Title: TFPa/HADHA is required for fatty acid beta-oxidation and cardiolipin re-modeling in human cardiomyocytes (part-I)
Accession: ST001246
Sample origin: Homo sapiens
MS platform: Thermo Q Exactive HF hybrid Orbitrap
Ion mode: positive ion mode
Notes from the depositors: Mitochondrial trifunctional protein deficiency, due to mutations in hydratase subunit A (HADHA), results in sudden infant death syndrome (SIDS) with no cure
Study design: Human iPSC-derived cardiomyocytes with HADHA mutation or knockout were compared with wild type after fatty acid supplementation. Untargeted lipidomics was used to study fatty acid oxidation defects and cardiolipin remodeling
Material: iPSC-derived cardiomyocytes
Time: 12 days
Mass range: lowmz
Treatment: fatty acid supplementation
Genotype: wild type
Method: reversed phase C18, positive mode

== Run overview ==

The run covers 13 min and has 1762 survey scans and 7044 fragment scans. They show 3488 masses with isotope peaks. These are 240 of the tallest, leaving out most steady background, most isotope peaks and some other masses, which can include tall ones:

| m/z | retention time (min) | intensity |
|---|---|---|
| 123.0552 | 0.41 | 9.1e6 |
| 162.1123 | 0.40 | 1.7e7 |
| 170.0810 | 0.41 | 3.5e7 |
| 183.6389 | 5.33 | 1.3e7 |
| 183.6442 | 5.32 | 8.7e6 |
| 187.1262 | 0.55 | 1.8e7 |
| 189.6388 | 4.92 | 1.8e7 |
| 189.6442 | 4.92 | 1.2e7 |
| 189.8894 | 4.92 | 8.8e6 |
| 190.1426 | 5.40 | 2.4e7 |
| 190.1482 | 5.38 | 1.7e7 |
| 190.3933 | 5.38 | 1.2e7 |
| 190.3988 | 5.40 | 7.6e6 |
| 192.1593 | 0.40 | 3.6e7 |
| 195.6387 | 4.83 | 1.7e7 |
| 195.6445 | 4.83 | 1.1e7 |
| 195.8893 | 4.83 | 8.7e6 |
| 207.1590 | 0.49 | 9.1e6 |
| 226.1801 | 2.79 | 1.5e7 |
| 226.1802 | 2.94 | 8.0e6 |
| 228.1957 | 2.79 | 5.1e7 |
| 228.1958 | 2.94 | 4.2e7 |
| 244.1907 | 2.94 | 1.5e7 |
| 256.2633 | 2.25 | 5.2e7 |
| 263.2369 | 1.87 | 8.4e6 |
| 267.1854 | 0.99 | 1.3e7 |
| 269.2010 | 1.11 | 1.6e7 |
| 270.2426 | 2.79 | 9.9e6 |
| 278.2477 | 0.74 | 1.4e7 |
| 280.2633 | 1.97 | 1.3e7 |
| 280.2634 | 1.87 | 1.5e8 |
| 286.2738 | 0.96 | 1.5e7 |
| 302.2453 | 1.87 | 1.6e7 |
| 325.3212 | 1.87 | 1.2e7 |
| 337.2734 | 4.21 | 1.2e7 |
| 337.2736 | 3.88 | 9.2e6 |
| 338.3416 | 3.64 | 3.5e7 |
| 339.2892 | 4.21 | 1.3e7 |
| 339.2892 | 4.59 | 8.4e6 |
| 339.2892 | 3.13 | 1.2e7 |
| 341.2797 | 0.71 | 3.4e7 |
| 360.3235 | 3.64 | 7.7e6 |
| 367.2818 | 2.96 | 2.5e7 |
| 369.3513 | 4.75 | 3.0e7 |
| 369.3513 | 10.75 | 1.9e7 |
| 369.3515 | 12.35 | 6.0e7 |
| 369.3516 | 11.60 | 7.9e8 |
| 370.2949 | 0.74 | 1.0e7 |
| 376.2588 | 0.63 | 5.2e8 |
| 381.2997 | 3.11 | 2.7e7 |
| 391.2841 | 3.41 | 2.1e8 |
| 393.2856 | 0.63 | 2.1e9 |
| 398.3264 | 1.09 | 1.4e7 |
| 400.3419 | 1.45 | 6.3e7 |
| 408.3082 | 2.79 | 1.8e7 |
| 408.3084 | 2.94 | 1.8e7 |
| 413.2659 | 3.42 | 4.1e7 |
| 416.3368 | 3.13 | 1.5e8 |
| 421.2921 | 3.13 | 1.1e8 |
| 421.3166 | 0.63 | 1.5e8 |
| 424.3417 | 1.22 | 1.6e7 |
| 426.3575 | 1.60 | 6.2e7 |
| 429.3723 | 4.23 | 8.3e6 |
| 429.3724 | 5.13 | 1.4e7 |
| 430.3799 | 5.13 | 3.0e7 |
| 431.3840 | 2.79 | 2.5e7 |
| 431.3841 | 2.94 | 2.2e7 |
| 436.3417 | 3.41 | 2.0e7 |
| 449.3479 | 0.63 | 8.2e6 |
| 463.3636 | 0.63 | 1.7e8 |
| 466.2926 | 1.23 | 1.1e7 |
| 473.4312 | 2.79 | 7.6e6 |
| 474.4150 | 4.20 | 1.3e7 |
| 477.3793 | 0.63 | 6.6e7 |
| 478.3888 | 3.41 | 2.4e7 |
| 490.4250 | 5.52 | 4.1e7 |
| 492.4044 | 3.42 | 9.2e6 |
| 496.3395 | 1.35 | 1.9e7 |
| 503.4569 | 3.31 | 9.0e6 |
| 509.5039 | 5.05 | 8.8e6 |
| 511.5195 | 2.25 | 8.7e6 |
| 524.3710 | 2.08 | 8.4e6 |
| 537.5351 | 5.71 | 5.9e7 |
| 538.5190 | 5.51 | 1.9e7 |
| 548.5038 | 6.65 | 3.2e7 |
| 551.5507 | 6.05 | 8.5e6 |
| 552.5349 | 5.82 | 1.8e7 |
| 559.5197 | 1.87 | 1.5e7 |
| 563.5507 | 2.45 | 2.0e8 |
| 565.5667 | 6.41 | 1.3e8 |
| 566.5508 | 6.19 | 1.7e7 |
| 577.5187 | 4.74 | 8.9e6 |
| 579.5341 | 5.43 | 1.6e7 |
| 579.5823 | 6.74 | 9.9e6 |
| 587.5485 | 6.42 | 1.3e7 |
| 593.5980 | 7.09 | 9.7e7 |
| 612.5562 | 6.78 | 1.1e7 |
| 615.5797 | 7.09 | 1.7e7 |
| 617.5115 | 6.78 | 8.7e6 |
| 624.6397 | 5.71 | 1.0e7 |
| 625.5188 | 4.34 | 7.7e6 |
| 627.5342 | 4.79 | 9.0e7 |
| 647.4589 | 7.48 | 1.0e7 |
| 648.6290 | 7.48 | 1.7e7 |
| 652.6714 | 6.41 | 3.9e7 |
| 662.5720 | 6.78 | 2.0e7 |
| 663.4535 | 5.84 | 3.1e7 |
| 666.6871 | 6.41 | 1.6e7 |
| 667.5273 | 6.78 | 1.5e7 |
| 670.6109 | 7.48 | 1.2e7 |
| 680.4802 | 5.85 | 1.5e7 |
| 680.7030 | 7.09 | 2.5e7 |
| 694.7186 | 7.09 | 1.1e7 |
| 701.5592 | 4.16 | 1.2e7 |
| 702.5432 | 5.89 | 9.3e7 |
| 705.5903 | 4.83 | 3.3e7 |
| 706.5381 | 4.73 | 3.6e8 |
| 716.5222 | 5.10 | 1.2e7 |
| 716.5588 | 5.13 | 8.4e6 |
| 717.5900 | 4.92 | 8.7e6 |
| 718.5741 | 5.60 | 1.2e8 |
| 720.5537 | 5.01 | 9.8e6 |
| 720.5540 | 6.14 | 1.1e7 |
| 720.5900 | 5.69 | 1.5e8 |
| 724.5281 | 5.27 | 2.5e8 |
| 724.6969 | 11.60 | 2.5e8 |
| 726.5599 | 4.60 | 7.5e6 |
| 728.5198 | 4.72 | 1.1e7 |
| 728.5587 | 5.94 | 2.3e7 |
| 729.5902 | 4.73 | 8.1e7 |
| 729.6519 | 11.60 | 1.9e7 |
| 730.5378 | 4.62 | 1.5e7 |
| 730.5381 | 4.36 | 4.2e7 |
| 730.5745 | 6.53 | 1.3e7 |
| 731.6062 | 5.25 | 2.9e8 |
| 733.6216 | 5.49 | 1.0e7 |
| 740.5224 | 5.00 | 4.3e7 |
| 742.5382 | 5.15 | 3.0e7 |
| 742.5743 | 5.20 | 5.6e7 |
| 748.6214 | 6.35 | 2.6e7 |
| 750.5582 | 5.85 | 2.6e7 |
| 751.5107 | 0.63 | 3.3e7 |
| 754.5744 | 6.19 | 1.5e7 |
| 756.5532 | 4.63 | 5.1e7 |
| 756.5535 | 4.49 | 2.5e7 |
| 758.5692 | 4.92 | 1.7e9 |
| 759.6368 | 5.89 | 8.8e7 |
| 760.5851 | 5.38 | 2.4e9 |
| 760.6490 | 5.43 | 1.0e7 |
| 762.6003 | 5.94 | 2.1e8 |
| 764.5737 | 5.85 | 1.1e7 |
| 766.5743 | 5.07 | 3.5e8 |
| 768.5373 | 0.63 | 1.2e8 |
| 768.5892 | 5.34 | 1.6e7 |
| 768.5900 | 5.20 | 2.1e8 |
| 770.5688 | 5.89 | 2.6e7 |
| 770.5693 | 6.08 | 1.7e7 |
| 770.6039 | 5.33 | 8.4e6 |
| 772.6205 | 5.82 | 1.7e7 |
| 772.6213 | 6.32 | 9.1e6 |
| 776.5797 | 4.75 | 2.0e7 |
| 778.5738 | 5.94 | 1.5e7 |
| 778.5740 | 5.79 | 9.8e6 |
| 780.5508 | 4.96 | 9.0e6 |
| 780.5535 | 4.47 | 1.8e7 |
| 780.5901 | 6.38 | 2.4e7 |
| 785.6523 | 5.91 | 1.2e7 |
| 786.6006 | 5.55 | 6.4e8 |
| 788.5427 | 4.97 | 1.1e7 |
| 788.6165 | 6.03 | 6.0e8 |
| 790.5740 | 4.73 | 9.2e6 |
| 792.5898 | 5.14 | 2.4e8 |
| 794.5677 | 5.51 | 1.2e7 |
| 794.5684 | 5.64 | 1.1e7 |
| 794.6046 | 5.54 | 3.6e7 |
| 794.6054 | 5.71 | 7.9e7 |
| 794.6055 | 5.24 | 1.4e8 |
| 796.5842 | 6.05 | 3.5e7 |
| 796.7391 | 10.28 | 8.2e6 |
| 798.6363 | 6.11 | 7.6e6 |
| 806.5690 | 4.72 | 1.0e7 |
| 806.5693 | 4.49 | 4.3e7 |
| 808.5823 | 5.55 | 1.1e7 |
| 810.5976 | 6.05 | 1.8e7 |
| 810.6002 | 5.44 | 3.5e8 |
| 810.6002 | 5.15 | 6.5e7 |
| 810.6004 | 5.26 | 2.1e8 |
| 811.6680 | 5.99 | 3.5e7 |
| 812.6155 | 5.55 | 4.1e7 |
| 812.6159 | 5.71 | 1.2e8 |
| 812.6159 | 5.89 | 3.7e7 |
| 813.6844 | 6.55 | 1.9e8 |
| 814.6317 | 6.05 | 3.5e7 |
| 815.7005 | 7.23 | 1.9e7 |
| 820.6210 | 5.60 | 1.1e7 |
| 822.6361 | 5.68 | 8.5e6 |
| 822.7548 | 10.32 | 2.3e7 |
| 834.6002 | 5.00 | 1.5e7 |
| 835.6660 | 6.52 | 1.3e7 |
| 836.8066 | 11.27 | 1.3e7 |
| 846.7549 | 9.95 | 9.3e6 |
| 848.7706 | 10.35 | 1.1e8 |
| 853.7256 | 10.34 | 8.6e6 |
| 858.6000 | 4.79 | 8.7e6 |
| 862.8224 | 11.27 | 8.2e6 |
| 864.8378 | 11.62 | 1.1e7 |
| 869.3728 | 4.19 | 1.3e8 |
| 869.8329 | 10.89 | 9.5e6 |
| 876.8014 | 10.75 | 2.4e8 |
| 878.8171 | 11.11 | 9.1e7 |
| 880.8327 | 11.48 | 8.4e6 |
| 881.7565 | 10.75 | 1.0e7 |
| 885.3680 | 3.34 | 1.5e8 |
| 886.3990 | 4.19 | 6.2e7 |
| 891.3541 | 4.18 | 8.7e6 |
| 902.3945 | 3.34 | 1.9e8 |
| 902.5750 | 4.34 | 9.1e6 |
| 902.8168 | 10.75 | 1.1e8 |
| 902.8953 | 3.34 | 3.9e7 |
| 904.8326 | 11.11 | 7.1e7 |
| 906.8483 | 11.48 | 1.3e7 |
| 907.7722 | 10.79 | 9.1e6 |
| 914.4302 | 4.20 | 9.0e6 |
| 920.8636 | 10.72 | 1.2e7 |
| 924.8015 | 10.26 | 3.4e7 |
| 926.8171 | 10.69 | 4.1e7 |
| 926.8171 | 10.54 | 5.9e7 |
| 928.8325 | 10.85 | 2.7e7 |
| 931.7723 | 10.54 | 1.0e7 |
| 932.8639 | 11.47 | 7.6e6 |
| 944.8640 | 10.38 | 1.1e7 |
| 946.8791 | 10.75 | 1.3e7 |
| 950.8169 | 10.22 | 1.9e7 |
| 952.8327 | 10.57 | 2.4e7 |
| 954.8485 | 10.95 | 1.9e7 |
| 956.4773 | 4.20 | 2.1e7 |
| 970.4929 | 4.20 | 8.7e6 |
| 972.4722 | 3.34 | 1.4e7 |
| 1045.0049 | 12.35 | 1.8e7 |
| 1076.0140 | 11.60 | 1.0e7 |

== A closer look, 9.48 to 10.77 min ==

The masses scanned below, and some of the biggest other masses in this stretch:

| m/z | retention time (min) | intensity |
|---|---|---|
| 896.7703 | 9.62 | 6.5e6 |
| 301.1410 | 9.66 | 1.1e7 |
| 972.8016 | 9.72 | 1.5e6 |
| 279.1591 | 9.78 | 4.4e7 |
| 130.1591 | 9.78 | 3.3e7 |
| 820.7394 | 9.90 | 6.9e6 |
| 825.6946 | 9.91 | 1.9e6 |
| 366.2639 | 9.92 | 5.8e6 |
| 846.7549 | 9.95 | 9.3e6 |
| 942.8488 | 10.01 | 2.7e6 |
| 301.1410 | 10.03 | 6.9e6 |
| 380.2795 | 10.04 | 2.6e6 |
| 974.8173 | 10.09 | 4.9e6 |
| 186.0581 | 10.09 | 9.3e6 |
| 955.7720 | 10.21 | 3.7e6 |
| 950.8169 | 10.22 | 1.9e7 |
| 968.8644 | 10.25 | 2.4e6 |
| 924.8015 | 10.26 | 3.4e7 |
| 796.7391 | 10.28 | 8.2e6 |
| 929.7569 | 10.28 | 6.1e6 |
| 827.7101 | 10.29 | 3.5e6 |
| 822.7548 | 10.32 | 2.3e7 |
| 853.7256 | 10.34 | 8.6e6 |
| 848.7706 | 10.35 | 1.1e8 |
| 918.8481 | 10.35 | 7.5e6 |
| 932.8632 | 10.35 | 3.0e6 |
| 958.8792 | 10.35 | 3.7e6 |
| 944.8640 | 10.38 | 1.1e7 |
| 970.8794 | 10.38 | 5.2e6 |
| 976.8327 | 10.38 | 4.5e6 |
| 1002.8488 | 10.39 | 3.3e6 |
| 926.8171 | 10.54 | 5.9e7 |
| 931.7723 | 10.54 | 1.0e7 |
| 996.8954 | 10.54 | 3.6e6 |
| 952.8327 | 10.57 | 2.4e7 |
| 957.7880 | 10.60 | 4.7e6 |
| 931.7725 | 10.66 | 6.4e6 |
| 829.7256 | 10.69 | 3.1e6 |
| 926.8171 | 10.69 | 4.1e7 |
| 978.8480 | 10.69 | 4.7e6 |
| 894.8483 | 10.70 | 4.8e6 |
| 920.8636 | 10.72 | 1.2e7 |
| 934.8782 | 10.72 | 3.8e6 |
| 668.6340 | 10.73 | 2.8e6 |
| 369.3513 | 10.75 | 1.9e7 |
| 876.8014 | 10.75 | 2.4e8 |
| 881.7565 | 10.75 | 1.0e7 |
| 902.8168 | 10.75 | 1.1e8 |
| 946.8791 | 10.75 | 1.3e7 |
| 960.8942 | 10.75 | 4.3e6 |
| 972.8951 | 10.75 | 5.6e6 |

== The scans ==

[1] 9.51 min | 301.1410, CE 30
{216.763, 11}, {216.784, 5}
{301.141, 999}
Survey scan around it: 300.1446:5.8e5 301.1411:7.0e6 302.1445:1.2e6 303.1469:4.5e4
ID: Ion formula C16H22NaO4+; adduct and structure open. Another ion of the same compound would help confirm this.

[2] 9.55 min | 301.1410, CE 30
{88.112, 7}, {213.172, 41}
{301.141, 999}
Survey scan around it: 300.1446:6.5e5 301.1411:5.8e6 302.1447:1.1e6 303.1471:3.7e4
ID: Ion formula C16H22NaO4+; adduct and structure open. Another ion of the same compound would help confirm this.

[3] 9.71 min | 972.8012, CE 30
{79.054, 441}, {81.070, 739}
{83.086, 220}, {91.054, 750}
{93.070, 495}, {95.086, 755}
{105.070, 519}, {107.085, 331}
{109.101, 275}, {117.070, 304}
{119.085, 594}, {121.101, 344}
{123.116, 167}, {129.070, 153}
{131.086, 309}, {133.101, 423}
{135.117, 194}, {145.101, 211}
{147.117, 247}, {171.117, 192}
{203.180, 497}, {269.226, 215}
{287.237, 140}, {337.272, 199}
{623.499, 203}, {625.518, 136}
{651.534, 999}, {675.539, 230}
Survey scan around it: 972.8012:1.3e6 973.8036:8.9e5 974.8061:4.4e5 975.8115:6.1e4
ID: Ion formula probably C63H106NO6+.
Fragment ions:
  79.054 C6H7+
  81.070 C6H9+
  83.086 C6H11+
  91.054 C7H7+
  93.070 C7H9+
  95.086 C7H11+
  105.070 C8H9+
  107.085 C8H11+
  109.101 C8H13+
  117.070 C9H9+
  119.085 C9H11+
  121.101 C9H13+
  123.116 C9H15+
  129.070 C10H9+
  131.086 C10H11+
  133.101 C10H13+
  135.117 C10H15+
  145.101 C11H13+
  147.117 C11H15+
  171.117 C13H15+
  203.180 C15H23+
  269.226 C20H29+
  287.237 C20H31O+
  625.518 C41H69O4+
  651.534 C43H71O4+

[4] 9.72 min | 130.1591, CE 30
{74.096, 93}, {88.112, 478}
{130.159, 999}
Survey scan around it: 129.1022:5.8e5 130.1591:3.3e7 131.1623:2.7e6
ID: Ion formula C8H20N+; adduct and structure open. Class: Organonitrogen compounds.
Fragment ions:
  74.096 C4H12N+
  88.112 C5H14N+
  130.159 C8H20N+ (precursor)

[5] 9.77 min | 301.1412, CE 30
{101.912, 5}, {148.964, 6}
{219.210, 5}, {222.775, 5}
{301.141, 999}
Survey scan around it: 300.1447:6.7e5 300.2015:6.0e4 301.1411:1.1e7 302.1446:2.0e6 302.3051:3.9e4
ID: Ion formula C16H22NaO4+; adduct and structure open. Another ion of the same compound would help confirm this.

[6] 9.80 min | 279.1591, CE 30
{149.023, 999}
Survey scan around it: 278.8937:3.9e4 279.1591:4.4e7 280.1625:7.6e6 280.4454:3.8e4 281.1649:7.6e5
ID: Tentatively Dibutyl phthalate, CCCCOC(=O)c1ccccc1C(=O)OCCCC or a related isomer (C16H22O4, [M+H]+).
Chance of each structure for C16H22O4 [M+H]+:
  Dibutyl phthalate, CCCCOC(=O)c1ccccc1C(=O)OCCCC 0.44
  Diisobutyl phthalate, CC(C)COC(=O)c1ccccc1C(=O)OCC(C)C 0.06
  Octyl hydrogen phthalate, CCCCCCCCOC(=O)c1ccccc1C(=O)O 0.05
  not listed 0.45
Fragment ions:
  149.023 C8H5O3+

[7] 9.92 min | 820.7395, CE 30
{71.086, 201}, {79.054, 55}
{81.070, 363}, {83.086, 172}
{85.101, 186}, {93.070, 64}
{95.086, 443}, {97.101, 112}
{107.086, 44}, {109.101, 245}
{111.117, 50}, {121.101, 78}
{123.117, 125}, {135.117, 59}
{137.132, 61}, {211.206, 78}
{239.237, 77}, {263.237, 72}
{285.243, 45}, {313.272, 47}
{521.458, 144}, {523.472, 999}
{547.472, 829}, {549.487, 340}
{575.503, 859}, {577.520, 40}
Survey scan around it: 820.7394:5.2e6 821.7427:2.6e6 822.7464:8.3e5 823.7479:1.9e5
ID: Level 3: TG 48:2 | C51H94O6 | [M+NH4]+. Only the total of carbons and double bonds is known.
Fragment ions:
  71.086 C5H11+
  79.054 C6H7+
  81.070 C6H9+
  83.086 C6H11+
  85.101 C6H13+
  93.070 C7H9+
  95.086 C7H11+
  97.101 C7H13+
  107.086 C8H11+
  109.101 C8H13+
  111.117 C8H15+
  121.101 C9H13+
  123.117 C9H15+
  135.117 C10H15+
  137.132 C10H17+
  211.206 C14H27O+
  239.237 C16H31O+
  263.237 C18H31O+
  285.243 C17H33O3+
  521.458 C33H61O4+
  523.472 C33H63O4+
  547.472 C35H63O4+
  549.487 C35H65O4+
  575.503 C37H67O4+
  577.520 C37H69O4+

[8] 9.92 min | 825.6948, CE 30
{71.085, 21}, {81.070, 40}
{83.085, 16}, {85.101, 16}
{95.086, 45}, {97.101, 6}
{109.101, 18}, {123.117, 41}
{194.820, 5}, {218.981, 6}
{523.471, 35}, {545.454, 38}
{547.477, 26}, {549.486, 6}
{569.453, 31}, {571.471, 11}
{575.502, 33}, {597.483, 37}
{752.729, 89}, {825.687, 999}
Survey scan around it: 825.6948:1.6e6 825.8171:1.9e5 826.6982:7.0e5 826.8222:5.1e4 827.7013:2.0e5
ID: Appears at about the same time as scan 7, and together they fit one molecule, C51H94O6, as [M+NH4]+ there and [M+Na]+ here. From this scan alone: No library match. No formula scored well. Low-mass fragments fit 123.117 C9H15+, 109.101 C8H13+, 97.101 C7H13+, 95.086 C7H11+, 85.101 C6H13+, 83.085 C6H11+, 81.070 C6H9+, 71.085 C5H11+.

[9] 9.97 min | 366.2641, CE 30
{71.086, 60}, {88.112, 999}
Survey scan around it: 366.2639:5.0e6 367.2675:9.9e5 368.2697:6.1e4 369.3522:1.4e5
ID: Ion formula probably C21H36NO4+.
Fragment ions:
  71.086 C5H11+
  88.112 C5H14N+

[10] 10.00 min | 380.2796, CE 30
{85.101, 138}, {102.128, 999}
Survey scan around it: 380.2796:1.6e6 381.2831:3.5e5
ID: Ion formula probably C22H38NO4+.
Fragment ions:
  85.101 C6H13+
  102.128 C6H16N+

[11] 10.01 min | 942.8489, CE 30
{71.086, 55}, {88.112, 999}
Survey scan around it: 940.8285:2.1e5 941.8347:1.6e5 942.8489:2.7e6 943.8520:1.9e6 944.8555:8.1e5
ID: Ion formula probably C60H112NO6+.
Fragment ions:
  71.086 C5H11+

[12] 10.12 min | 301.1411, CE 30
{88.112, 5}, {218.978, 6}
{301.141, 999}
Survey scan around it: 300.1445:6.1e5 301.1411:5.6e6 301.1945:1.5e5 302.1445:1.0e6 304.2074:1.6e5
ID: Ion formula C16H22NaO4+; adduct and structure open. Another ion of the same compound would help confirm this.

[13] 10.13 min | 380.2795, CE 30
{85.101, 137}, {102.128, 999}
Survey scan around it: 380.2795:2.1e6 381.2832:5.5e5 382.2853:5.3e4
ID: Ion formula probably C22H38NO4+.
Fragment ions:
  85.101 C6H13+
  102.128 C6H16N+

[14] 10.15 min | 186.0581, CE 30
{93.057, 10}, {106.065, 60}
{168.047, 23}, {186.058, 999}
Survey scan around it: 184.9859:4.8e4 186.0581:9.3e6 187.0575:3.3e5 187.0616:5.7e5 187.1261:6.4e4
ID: Ion formula probably C8H12NO2S+. The call may need more than this one scan.
Fragment ions:
  93.057 C6H7N+•
  106.065 C7H8N+
  168.047 C8H10NOS+
  186.058 C8H12NO2S+ (precursor)

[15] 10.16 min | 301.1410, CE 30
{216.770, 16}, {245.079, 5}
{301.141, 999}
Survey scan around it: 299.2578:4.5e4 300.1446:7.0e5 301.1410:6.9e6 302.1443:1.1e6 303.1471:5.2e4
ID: Ion formula C16H22NaO4+; adduct and structure open. Another ion of the same compound would help confirm this.

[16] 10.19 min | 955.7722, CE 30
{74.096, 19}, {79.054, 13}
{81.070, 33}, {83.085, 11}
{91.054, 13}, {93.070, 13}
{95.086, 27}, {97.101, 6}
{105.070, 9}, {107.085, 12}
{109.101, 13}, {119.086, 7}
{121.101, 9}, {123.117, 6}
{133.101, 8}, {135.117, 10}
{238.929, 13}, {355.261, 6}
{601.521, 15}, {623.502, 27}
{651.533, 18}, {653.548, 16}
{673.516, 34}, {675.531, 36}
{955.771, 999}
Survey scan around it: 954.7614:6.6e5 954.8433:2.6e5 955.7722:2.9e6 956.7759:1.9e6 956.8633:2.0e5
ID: Likely formula C61H104O6 ([M+Na]+, ion C61H104NaO6+). Class: Glycerolipids.
Fragment ions:
  79.054 C6H7+
  81.070 C6H9+
  83.085 C6H11+
  91.054 C7H7+
  93.070 C7H9+
  95.086 C7H11+
  97.101 C7H13+
  105.070 C8H9+
  107.085 C8H11+
  109.101 C8H13+
  119.086 C9H11+
  121.101 C9H13+
  123.117 C9H15+
  133.101 C10H13+
  135.117 C10H15+
  355.261 C22H36NaO2+
  601.521 C39H69O4+
  653.548 C41H74NaO4+
  673.516 C43H70NaO4+
  675.531 C43H72NaO4+
  955.771 C61H104NaO6+ (precursor)

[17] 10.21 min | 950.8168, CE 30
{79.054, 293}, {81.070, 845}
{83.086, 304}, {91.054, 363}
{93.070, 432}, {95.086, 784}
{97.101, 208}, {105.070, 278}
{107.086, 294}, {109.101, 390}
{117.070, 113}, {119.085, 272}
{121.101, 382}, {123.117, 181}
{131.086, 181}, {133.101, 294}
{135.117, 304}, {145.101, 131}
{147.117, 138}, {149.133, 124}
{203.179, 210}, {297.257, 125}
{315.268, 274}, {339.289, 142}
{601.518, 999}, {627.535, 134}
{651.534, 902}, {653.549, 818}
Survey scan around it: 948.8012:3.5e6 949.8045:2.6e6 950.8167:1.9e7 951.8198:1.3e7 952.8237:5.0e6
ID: Elutes with scan 16, and the two masses fit one molecule, C61H104O6, as [M+Na]+ there and [M+NH4]+ here. triacylglycerol; TG 58:7; C61H104O6; [M+NH4]+. Sum composition; the individual chains are not resolved.
Fragment ions:
  79.054 C6H7+
  81.070 C6H9+
  83.086 C6H11+
  91.054 C7H7+
  93.070 C7H9+
  95.086 C7H11+
  97.101 C7H13+
  105.070 C8H9+
  107.086 C8H11+
  109.101 C8H13+
  117.070 C9H9+
  119.085 C9H11+
  121.101 C9H13+
  123.117 C9H15+
  131.086 C10H11+
  133.101 C10H13+
  135.117 C10H15+
  145.101 C11H13+
  147.117 C11H15+
  149.133 C11H17+
  203.179 C15H23+
  297.257 C22H33+
  315.268 C22H35O+
  339.289 C21H39O3+
  601.518 C39H69O4+
  627.535 C41H71O4+
  651.534 C43H71O4+
  653.549 C43H73O4+

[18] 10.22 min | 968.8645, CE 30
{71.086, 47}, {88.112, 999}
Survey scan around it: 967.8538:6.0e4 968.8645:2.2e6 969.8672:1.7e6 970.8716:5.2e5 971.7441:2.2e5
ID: Ion formula probably C62H114NO6+. Class: Glycerolipids.
Fragment ions:
  71.086 C5H11+

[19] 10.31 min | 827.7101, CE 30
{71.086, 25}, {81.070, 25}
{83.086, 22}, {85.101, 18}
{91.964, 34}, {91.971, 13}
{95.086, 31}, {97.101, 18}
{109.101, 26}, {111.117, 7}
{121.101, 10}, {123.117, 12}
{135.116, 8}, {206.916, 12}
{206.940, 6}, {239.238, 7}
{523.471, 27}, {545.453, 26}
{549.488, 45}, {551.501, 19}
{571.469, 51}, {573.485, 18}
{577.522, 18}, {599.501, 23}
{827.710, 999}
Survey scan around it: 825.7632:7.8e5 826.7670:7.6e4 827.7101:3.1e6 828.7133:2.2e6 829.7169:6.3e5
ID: Likely formula C51H96O6 ([M+Na]+, ion C51H96NaO6+). Class: Glycerolipids.
Fragment ions:
  71.086 C5H11+
  81.070 C6H9+
  83.086 C6H11+
  85.101 C6H13+
  95.086 C7H11+
  97.101 C7H13+
  109.101 C8H13+
  111.117 C8H15+
  121.101 C9H13+
  123.117 C9H15+
  135.116 C10H15+
  523.471 C33H63O4+
  545.453 C33H62NaO4+
  549.488 C35H65O4+
  551.501 C33H68NaO4+
  571.469 C35H64NaO4+
  573.485 C35H66NaO4+
  599.501 C37H68NaO4+
  827.710 C51H96NaO6+ (precursor)

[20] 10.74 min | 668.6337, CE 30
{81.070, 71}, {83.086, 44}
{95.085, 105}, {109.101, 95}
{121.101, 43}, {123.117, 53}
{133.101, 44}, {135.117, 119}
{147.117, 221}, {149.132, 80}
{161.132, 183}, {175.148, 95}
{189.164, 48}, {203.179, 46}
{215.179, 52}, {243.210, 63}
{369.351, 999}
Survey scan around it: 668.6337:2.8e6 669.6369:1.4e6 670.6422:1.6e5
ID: [M+NH4]+ of CE 18:1, C45H78O2 (rule-based lipid annotation).
Fragment ions:
  81.070 C6H9+
  83.086 C6H11+
  95.085 C7H11+
  109.101 C8H13+
  121.101 C9H13+
  123.117 C9H15+
  133.101 C10H13+
  135.117 C10H15+
  147.117 C11H15+
  149.132 C11H17+
  161.132 C12H17+
  175.148 C13H19+
  189.164 C14H21+
  203.179 C15H23+
  215.179 C16H23+
  243.210 C18H27+
  369.351 C27H45+

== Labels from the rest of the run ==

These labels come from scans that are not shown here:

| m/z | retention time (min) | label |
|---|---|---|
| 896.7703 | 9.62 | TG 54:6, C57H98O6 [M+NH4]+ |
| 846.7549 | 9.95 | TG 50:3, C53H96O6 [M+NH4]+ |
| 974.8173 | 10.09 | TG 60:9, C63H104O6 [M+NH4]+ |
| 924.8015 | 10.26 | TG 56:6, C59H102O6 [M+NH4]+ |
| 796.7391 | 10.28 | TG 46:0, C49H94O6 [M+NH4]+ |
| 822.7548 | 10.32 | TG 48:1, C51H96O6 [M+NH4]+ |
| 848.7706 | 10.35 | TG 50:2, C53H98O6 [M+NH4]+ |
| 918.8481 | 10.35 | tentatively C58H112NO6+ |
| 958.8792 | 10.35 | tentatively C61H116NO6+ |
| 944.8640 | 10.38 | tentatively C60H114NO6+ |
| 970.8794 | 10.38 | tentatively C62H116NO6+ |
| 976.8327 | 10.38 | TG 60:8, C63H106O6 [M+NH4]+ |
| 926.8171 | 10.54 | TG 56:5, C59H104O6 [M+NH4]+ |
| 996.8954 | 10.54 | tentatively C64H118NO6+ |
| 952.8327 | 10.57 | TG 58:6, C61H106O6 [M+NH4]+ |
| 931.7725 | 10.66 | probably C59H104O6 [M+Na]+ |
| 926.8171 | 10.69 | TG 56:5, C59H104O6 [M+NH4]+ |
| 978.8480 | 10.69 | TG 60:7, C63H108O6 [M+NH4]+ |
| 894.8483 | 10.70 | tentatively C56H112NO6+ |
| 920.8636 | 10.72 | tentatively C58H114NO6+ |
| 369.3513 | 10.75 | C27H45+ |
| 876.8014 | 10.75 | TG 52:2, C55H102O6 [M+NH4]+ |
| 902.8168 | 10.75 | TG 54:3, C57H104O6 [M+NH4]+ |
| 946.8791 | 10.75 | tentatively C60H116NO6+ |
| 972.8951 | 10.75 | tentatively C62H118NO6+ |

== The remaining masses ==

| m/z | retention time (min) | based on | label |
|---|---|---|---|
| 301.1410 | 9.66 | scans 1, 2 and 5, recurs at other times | probably C16H22NaO4+ (perhaps background, or a peak's tail) |
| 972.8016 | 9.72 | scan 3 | tentatively C63H106NO6+ |
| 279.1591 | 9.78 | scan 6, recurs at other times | tentatively Dibutyl phthalate or an isomer, C16H22O4 [M+H]+, usually a lab contaminant (perhaps background, or a peak's tail) |
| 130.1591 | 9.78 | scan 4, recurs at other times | C8H20N+ (perhaps background, or a peak's tail) |
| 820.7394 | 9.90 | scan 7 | TG 48:2, C51H94O6 [M+NH4]+ |
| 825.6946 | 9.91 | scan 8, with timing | probably [M+Na]+ of the molecule that gives 820.7394 (TG 48:2) |
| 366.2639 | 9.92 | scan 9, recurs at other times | tentatively C21H36NO4+ (perhaps background, or a peak's tail) |
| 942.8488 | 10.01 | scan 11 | tentatively C60H112NO6+ |
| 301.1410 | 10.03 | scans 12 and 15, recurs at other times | probably C16H22NaO4+ (perhaps background, or a peak's tail) |
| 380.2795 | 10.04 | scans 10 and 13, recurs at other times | tentatively C22H38NO4+ (perhaps background, or a peak's tail) |
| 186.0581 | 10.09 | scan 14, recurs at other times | tentatively C8H12NO2S+ (perhaps background, or a peak's tail) |
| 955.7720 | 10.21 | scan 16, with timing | probably [M+Na]+ of the molecule that gives 950.8169 (TG 58:7) |
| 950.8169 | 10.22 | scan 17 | TG 58:7, C61H104O6 [M+NH4]+ |
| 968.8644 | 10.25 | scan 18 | tentatively C62H114NO6+ |
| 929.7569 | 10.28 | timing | probably [M+Na]+ of the molecule that gives 924.8015 (TG 56:6) |
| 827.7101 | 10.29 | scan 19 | probably C51H96O6 [M+Na]+ |
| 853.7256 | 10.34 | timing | probably [M+Na]+ of the molecule that gives 848.7706 (TG 50:2) |
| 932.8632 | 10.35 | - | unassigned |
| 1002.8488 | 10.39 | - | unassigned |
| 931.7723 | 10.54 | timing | probably [M+Na]+ of the molecule that gives 926.8171 (TG 56:5) |
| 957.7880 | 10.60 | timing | probably [M+Na]+ of the molecule that gives 952.8327 (TG 58:6) |
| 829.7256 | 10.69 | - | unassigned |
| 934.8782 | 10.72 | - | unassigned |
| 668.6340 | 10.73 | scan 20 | CE 18:1, C45H78O2 [M+NH4]+ |
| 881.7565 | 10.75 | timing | probably [M+Na]+ of the molecule that gives 876.8014 (TG 52:2) |
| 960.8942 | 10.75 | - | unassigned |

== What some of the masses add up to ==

- At 9.90 min, 2 masses probably come from one molecule, TG 48:2 (C51H94O6): 820.7394 [M+NH4]+ and 825.6946 [M+Na]+.
- At 10.22 min, 2 masses probably come from one molecule, TG 58:7 (C61H104O6): 950.8169 [M+NH4]+ and 955.7720 [M+Na]+.
- At 10.26 min, 2 masses probably come from one molecule, TG 56:6 (C59H102O6): 924.8015 [M+NH4]+ and 929.7569 [M+Na]+.
- At 10.35 min, 2 masses probably come from one molecule, TG 50:2 (C53H98O6): 848.7706 [M+NH4]+ and 853.7256 [M+Na]+.
- At 10.54 min, 2 masses probably come from one molecule, TG 56:5 (C59H104O6): 926.8171 [M+NH4]+ and 931.7723 [M+Na]+.
- At 10.57 min, 2 masses probably come from one molecule, TG 58:6 (C61H106O6): 952.8327 [M+NH4]+ and 957.7880 [M+Na]+.
- At 10.75 min, 2 masses probably come from one molecule, TG 52:2 (C55H102O6): 876.8014 [M+NH4]+ and 881.7565 [M+Na]+.